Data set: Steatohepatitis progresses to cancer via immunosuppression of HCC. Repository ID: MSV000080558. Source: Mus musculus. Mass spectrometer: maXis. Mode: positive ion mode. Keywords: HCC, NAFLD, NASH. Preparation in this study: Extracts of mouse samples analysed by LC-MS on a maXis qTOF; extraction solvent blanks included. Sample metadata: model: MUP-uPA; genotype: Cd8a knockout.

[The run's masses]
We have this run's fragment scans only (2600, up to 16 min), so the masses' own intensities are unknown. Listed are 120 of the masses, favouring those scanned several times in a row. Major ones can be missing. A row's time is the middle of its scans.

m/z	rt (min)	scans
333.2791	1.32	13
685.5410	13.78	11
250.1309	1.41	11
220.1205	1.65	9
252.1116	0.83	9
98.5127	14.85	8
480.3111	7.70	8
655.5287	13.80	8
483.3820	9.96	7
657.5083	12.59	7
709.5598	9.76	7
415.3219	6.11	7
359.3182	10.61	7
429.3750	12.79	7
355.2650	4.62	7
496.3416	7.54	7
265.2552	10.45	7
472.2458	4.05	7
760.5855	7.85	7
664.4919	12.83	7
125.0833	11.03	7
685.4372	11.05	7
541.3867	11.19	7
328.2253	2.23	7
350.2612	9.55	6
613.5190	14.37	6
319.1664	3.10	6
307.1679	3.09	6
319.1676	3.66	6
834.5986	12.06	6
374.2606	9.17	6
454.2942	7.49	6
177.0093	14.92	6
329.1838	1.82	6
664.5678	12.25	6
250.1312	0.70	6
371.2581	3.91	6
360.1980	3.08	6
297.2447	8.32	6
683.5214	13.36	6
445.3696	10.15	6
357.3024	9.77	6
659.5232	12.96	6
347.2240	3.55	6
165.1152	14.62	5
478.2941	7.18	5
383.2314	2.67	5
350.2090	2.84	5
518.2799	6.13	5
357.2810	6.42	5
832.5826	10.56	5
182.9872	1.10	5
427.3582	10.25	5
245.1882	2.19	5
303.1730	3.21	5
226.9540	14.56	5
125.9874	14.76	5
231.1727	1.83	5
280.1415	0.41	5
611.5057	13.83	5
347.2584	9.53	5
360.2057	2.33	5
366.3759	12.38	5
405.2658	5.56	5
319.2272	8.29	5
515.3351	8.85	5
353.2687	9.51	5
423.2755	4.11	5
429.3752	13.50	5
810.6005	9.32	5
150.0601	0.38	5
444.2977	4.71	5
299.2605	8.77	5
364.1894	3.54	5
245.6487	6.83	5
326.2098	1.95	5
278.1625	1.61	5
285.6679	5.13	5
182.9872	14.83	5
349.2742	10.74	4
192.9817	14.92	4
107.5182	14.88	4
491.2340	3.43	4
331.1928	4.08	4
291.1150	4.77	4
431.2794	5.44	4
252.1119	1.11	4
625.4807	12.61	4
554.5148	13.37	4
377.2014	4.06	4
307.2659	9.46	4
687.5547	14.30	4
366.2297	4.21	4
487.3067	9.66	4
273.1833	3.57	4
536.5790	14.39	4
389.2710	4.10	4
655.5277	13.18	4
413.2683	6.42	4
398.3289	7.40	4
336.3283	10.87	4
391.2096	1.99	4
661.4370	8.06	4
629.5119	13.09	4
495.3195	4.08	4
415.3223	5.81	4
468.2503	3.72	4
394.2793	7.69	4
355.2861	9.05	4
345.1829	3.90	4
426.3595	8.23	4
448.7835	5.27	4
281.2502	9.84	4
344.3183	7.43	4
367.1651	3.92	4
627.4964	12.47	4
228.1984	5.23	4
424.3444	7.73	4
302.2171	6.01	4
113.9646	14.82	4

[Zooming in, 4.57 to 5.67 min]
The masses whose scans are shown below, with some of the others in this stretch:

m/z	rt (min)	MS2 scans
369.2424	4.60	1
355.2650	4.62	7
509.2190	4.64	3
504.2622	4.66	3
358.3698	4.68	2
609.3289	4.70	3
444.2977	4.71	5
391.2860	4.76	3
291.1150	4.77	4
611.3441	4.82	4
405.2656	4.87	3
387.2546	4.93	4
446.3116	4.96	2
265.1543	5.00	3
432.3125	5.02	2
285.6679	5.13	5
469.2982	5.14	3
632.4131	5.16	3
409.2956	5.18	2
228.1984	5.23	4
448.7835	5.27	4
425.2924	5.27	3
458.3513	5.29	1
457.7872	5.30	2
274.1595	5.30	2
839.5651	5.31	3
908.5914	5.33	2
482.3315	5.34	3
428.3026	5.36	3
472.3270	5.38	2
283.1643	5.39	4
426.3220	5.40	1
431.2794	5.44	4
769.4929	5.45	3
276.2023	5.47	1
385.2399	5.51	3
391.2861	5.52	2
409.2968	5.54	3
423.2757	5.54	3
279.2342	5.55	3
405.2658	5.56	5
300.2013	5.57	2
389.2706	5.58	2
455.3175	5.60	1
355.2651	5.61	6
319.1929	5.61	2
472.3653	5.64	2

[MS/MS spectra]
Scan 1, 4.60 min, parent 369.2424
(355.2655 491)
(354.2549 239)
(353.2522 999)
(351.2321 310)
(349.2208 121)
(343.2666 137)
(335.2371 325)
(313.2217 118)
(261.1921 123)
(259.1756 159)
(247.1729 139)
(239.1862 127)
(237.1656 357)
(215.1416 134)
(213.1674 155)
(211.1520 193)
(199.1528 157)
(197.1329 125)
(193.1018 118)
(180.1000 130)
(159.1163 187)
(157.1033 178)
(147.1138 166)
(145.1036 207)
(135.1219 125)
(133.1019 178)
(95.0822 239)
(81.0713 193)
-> Precursor loses H2O to 351.2321. Small ions: 81.0713 C6H9+.

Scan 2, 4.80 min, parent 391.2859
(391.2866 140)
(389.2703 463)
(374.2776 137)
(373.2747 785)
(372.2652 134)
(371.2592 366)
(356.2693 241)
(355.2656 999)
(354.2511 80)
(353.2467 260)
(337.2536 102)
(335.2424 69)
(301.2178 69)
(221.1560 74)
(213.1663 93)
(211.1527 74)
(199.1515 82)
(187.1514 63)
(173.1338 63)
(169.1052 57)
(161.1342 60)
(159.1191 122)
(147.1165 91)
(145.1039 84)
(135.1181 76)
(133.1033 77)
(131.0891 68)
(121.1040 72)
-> Ion formula C24H39O4+; adduct and structure open. Estimated probability 1.00. Likely class: Steroids and steroid derivatives.
Peak assignments:
- 135.1181: C10H15+
- 147.1165: C11H15+
- 161.1342: C12H17+
- 173.1338: C13H17+
- 301.2178: C20H29O2+ loss of C4H10O2
- 337.2536: C24H33O+ loss of 3 H2O
- 355.2656: C24H35O2+ loss of 2 H2O
- 373.2747: C24H37O3+ loss of H2O
- 391.2866: precursor

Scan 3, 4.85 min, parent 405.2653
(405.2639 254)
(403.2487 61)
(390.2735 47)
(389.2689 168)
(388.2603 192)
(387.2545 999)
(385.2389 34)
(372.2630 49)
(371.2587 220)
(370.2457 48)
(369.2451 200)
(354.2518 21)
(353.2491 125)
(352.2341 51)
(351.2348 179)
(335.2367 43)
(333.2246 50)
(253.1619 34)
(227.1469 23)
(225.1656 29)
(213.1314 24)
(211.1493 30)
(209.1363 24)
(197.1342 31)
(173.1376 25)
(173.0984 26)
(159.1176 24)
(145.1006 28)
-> Likely formula C24H36O5 ([M+H]+, ion C24H37O5+). Estimated probability 0.75. Likely class: Steroids and steroid derivatives.
Possible structures for C24H36O5 [M+H]+ (probability):
- 3alpha-Hydroxy-1,7-dioxo-5beta-cholan-24-oic Acid, CC(CCC(=O)O)C1CCC2C3C(=O)CC4CC(O)CC(=O)C4(C)C3CCC12C (0.05)
- CC(CCC(=O)O)C1CCC2C3C(=O)C(O)C4CC(=O)CCC4(C)C3CCC12C (0.05)
- something else (0.90)
Peak assignments:
- 333.2246: C24H29O+
- 351.2348: C24H31O2+ loss of 3 H2O
- 369.2451: C24H33O3+ loss of 2 H2O
- 387.2545: C24H35O4+ loss of H2O
- 405.2639: precursor

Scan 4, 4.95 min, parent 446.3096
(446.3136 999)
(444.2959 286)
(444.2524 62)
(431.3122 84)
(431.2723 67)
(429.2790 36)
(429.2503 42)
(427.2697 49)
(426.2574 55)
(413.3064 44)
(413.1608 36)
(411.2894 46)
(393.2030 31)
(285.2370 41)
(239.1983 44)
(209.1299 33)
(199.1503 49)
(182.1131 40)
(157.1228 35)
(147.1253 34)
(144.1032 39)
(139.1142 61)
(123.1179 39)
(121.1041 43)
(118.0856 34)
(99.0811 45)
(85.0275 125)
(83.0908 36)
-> Precursor loses NH3 to 429.2790. Small ions: 147.1253 C5H15N4O+, 123.1179 C9H15+, 118.0856 C5H12NO2+.

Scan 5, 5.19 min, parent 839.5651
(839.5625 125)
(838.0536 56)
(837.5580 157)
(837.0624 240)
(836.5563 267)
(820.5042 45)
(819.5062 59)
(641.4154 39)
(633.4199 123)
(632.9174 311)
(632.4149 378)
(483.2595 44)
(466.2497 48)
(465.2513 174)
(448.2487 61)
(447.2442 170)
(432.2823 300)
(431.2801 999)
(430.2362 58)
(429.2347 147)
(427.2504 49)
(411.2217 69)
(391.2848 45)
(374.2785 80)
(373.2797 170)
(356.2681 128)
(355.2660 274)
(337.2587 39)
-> Ion formula C48H80NaO10+; adduct and structure open.

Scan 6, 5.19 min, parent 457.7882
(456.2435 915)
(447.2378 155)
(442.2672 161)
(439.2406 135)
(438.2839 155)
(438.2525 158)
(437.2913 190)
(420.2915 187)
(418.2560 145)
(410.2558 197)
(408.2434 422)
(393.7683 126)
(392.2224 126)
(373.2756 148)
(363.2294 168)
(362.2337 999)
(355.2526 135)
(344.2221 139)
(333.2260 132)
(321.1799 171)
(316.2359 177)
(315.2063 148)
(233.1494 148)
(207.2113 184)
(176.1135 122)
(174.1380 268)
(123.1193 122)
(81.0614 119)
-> Precursor loses CH2O2 + H2O to 393.7683.

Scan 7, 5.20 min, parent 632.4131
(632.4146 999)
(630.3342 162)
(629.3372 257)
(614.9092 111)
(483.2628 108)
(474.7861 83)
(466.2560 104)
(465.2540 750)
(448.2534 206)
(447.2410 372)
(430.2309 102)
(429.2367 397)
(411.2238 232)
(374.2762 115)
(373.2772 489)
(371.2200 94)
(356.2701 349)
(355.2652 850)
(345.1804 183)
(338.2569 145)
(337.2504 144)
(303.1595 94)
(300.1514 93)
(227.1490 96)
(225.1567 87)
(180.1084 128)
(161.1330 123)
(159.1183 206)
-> Ion formula probably C36H58NO8+. A better scan would help confirm this. Estimated probability 0.60.
Peak assignments:
- 159.1183: C12H15+
- 161.1330: C12H17+
- 303.1595: C18H23O4+
- 337.2504: C24H33O+
- 338.2569: C16H36NO6+
- 355.2652: C24H35O2+
- 371.2200: C23H31O4+
- 373.2772: C24H37O3+
- 447.2410: C25H35O7+
- 632.4146: precursor

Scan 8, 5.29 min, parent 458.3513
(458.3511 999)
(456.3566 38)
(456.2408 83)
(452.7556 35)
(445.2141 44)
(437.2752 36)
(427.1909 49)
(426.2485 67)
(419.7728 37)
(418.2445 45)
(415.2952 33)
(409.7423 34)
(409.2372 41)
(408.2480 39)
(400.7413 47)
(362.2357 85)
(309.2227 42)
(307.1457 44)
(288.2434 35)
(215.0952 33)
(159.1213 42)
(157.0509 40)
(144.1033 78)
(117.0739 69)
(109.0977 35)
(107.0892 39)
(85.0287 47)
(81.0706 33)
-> Level 3: CAR 18:1;O2 | C25H47NO6 | [M+H]+.
Peak assignments:
- 81.0706: C6H9+
- 85.0287: C4H5O2+
- 144.1033: C7H14NO2+
- 157.0509: C7H9O4+
- 458.3511: precursor

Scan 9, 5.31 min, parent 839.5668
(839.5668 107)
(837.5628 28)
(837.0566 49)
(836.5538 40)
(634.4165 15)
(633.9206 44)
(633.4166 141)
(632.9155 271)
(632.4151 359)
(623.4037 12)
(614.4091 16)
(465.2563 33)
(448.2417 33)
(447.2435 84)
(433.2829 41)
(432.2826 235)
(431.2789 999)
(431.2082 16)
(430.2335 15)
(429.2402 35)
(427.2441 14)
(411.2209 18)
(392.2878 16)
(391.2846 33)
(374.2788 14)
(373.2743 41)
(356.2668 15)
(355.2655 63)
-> Ion formula C48H80NaO10+; adduct and structure open. Estimated probability 1.00. Likely class: Steroids and steroid derivatives.
Peak assignments:
- 355.2655: C24H35O2+

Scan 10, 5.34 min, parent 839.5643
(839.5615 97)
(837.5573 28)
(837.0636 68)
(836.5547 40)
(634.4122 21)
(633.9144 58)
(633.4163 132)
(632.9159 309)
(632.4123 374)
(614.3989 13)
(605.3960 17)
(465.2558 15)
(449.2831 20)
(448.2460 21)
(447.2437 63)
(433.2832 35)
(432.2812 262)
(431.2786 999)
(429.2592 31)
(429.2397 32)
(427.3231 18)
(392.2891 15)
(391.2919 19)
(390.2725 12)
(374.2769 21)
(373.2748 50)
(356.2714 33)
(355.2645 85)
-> Ion formula C48H80NaO10+; adduct and structure open. Estimated probability 1.00. Likely class: Steroids and steroid derivatives.

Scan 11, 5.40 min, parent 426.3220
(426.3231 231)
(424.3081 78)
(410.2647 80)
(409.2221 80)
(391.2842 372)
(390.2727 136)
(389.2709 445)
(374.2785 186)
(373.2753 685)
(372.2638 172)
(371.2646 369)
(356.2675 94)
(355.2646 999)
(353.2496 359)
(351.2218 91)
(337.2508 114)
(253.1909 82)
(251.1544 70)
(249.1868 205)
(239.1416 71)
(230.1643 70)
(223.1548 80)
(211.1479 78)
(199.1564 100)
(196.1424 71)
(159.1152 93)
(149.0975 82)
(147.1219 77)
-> Ion formula C24H44NO5+; adduct and structure open. Estimated probability 1.00. Likely class: Steroids and steroid derivatives.
Peak assignments:
- 149.0975: C10H13O+
- 159.1152: C12H15+
- 211.1479: C16H19+
- 223.1548: C10H23O5+
- 249.1868: C16H25O2+
- 337.2508: C24H33O+
- 355.2646: C24H35O2+
- 373.2753: C24H37O3+ loss of 2 H2O + NH3
- 391.2842: C24H39O4+ loss of H2O + NH3
- 426.3231: precursor

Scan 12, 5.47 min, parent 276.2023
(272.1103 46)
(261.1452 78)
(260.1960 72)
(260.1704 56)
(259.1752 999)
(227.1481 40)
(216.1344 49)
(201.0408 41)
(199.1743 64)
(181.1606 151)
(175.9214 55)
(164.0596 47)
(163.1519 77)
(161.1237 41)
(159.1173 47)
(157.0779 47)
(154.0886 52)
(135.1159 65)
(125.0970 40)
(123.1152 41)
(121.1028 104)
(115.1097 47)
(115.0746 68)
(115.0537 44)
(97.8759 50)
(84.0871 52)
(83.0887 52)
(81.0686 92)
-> Ranked ion formulas (unconfirmed): C14H27N3NaO+, score 0.10. Precursor loses NH3 to 259.1752.

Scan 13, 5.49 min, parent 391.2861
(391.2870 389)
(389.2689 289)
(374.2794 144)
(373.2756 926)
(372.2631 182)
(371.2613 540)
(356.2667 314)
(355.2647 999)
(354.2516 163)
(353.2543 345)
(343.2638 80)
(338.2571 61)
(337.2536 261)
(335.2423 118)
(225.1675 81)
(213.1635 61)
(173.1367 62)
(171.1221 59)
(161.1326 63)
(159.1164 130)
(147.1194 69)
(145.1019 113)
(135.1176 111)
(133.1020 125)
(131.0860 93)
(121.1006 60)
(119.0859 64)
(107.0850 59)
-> Ion formula C24H39O4+; adduct and structure open. Estimated probability 1.00. Likely class: Steroids and steroid derivatives.
Peak assignments:
- 107.0850: C8H11+
- 119.0859: C9H11+
- 121.1006: C9H13+
- 131.0860: C10H11+
- 133.1020: C10H13+
- 135.1176: C10H15+
- 145.1019: C11H13+
- 159.1164: C12H15+
- 161.1326: C12H17+
- 213.1635: C16H21+
- 337.2536: C24H33O+ loss of 3 H2O
- 343.2638: C23H35O2+ loss of CH4O2
- 355.2647: C24H35O2+ loss of 2 H2O
- 373.2756: C24H37O3+ loss of H2O
- 391.2870: precursor

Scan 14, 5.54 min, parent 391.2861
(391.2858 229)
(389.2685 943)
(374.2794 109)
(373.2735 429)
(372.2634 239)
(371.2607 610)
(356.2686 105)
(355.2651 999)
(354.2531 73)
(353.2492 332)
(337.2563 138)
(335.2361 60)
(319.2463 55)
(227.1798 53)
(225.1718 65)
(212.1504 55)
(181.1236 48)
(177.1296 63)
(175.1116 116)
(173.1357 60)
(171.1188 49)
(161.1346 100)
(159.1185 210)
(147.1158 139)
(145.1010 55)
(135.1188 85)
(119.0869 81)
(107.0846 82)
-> Ion formula C24H39O4+; adduct and structure open. Estimated probability 1.00. Likely class: Steroids and steroid derivatives.
Peak assignments:
- 107.0846: C8H11+
- 119.0869: C9H11+
- 145.1010: C11H13+
- 147.1158: C11H15+
- 159.1185: C12H15+
- 175.1116: C12H15O+
- 181.1236: C11H17O2+
- 227.1798: C17H23+
- 337.2563: C24H33O+ loss of 3 H2O
- 355.2651: C24H35O2+ loss of 2 H2O
- 373.2735: C24H37O3+ loss of H2O
- 391.2858: precursor

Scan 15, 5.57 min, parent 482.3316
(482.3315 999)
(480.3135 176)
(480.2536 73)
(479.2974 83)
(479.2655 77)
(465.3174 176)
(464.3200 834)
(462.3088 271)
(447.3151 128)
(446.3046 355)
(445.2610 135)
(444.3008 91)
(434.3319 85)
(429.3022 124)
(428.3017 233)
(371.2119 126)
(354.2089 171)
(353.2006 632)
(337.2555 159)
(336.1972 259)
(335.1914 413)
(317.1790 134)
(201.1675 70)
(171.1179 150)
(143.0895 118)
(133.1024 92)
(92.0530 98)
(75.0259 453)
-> Likely formula C27H47NO4S ([M+H]+, ion C27H48NO4S+). Estimated probability 0.93. Likely class: Steroids and steroid derivatives.
Possible structures for C27H47NO4S [M+H]+ (probability):
- CSCCNC(=O)CCC(C)C1CCC2C3C(O)C(O)C4CC(O)CCC4(C)C3CCC12C (0.26)
- CSCCNC(=O)CCC(C)C1CCC2C3C(O)CC4CC(O)CCC4(C)C3CC(O)C12C (0.11)
- CSCCNC1CCC2(C)C(C1)CC(O)C1C2CC(O)C2(C)C(C(C)CCC(=O)O)CCC12 (0.07)
- something else (0.56)
Peak assignments:
- 75.0259: C3H7S+
- 92.0530: C3H10NS+
- 133.1024: C10H13+
- 143.0895: C8H15S+
- 171.1179: C13H15+
- 201.1675: C12H25S+
- 317.1790: C16H29O4S+
- 336.1972: C19H30NO2S+
- 354.2089: C19H32NO3S+
- 428.3017: C27H42NOS+ loss of 3 H2O
- 429.3022: C24H45O4S+ loss of C3H3N
- 446.3046: C27H44NO2S+ loss of 2 H2O
- 464.3200: C27H46NO3S+ loss of H2O
- 482.3315: precursor

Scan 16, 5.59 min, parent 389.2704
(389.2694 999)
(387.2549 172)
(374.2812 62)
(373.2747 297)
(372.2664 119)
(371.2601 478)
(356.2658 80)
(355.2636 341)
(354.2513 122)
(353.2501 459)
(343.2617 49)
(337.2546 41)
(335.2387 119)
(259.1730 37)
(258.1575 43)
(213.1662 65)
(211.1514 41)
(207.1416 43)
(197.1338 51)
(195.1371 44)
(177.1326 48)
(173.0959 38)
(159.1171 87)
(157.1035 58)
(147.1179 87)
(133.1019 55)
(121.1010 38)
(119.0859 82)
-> Ion formula C24H37O4+; adduct and structure open. Estimated probability 1.00. Likely class: Steroids and steroid derivatives.
Peak assignments:
- 119.0859: C9H11+
- 121.1010: C9H13+
- 133.1019: C10H13+
- 147.1179: C11H15+
- 159.1171: C12H15+
- 173.0959: C12H13O+
- 195.1371: C12H19O2+
- 197.1338: C15H17+
- 335.2387: C24H31O+ loss of 3 H2O
- 343.2617: C23H35O2+ loss of CH2O2
- 353.2501: C24H33O2+ loss of 2 H2O
- 371.2601: C24H35O3+ loss of H2O
- 389.2694: precursor

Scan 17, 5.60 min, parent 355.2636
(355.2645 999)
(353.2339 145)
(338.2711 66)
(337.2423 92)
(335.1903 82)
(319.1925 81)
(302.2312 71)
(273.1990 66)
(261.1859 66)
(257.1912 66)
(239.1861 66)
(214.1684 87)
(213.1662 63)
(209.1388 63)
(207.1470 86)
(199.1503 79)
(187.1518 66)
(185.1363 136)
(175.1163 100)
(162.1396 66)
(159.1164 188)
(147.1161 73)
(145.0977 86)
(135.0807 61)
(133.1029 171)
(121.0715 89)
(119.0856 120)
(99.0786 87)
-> Ion formula C24H35O2+; adduct and structure open. A better scan would help confirm this.

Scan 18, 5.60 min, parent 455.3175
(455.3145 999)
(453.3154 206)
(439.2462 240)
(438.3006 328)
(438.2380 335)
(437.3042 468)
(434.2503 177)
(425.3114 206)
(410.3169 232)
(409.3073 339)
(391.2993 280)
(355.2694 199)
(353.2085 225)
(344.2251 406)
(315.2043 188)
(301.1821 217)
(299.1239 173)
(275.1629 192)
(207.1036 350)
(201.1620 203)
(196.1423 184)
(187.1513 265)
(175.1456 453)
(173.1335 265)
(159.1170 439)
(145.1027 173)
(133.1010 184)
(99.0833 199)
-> Ion formula probably C29H43O4+. Estimated probability 0.83.
Possible structures for C29H42O4 [M+H]+ (probability):
- Eupteleogenin, C=C1CCC23CCC4(C)C5(C)CCC6C(C)(C)C(O)CCC6(C)C5C5OC5C4(OC2=O)C3C1 (0.14)
- C=C1C(O)CCC2(C)C1CCC1(C)C2C2OC2C23OC(=O)C4(CCC(C)(C)CC42)CCC13C (0.05)
- something else (0.81)
Peak assignments:
- 133.1010: C10H13+
- 145.1027: C11H13+
- 159.1170: C12H15+
- 173.1335: C13H17+
- 201.1620: C15H21+
- 207.1036: C12H15O3+
- 275.1629: C17H23O3+
- 299.1239: C18H19O4+
- 301.1821: C19H25O3+
- 353.2085: C23H29O3+
- 391.2993: C28H39O+ loss of CH2O2 + H2O
- 409.3073: C28H41O2+ loss of CH2O2
- 437.3042: C29H41O3+ loss of H2O
- 455.3145: precursor

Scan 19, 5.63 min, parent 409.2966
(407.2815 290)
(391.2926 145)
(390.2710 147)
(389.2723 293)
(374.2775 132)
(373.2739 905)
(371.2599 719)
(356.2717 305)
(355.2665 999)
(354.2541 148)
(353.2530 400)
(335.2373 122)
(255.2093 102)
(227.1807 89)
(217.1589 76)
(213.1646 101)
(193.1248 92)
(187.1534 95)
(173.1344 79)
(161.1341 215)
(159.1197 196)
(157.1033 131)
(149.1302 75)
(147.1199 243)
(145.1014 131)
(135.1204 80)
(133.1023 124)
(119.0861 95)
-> Likely Muricholic acid, CC(CCC(=O)O)C1CCC2C3C(O)C(O)C4CC(O)CCC4(C)C3CCC12C or a close isomer (C24H40O5, [M+H]+).

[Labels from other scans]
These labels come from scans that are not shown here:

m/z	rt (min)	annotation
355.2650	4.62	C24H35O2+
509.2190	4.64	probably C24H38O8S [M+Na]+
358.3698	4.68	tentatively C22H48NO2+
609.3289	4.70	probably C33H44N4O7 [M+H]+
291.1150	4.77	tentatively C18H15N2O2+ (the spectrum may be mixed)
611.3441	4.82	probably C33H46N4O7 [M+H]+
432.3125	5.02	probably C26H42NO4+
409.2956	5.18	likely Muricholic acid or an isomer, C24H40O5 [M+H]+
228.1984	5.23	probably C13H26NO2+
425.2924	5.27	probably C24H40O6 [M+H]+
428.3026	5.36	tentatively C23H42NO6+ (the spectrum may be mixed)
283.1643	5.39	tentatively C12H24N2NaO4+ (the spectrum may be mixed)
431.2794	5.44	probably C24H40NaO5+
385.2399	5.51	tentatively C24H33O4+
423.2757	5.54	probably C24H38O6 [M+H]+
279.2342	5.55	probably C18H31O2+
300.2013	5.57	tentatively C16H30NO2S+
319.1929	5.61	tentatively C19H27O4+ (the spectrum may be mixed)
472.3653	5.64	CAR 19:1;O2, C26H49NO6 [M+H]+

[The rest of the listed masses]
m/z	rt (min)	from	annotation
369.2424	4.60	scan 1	unknown
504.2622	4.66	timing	probably [M+NH4]+ of the molecule that gives 509.2190 (C24H38O8S)
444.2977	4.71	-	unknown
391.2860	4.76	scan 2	C24H39O4+
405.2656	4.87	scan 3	probably C24H36O5 [M+H]+
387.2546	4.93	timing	probably [M+H-H2O]+ of the molecule that gives 405.2656 (C24H36O5)
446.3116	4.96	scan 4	unknown
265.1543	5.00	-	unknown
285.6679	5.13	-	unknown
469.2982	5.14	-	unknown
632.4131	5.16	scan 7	tentatively C36H58NO8+
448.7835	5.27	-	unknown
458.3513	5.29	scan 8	CAR 18:1;O2, C25H47NO6 [M+H]+
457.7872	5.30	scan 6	unknown
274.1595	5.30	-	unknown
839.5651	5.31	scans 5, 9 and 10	probably C48H80NaO10+
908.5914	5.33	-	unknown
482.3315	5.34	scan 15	probably C27H47NO4S [M+H]+
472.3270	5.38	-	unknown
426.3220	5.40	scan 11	C24H44NO5+
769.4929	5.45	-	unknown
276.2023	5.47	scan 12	unknown
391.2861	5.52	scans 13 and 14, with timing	probably [M+H-H2O]+ of the molecule that gives 409.2968 (likely Muricholic acid or an isomer)
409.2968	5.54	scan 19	likely Muricholic acid or an isomer, C24H40O5 [M+H]+
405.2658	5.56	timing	probably [M+H-H2O]+ of the molecule that gives 423.2757 (C24H38O6)
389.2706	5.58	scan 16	C24H37O4+
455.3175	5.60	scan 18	tentatively C29H43O4+
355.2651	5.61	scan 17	probably C24H35O2+

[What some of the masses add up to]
- At 4.64 min, 2 masses probably come from one molecule, C24H38O8S: 509.2190 [M+Na]+ and 504.2622 [M+NH4]+.
- At 4.87 min, 2 masses probably come from one molecule, C24H36O5: 405.2656 [M+H]+ and 387.2546 [M+H-H2O]+.
- At 5.54 min, 2 masses probably come from one molecule, likely Muricholic acid or an isomer (C24H40O5): 409.2968 [M+H]+ and 391.2861 [M+H-H2O]+.
- At 5.54 min, 2 masses probably come from one molecule, C24H38O6: 423.2757 [M+H]+ and 405.2658 [M+H-H2O]+.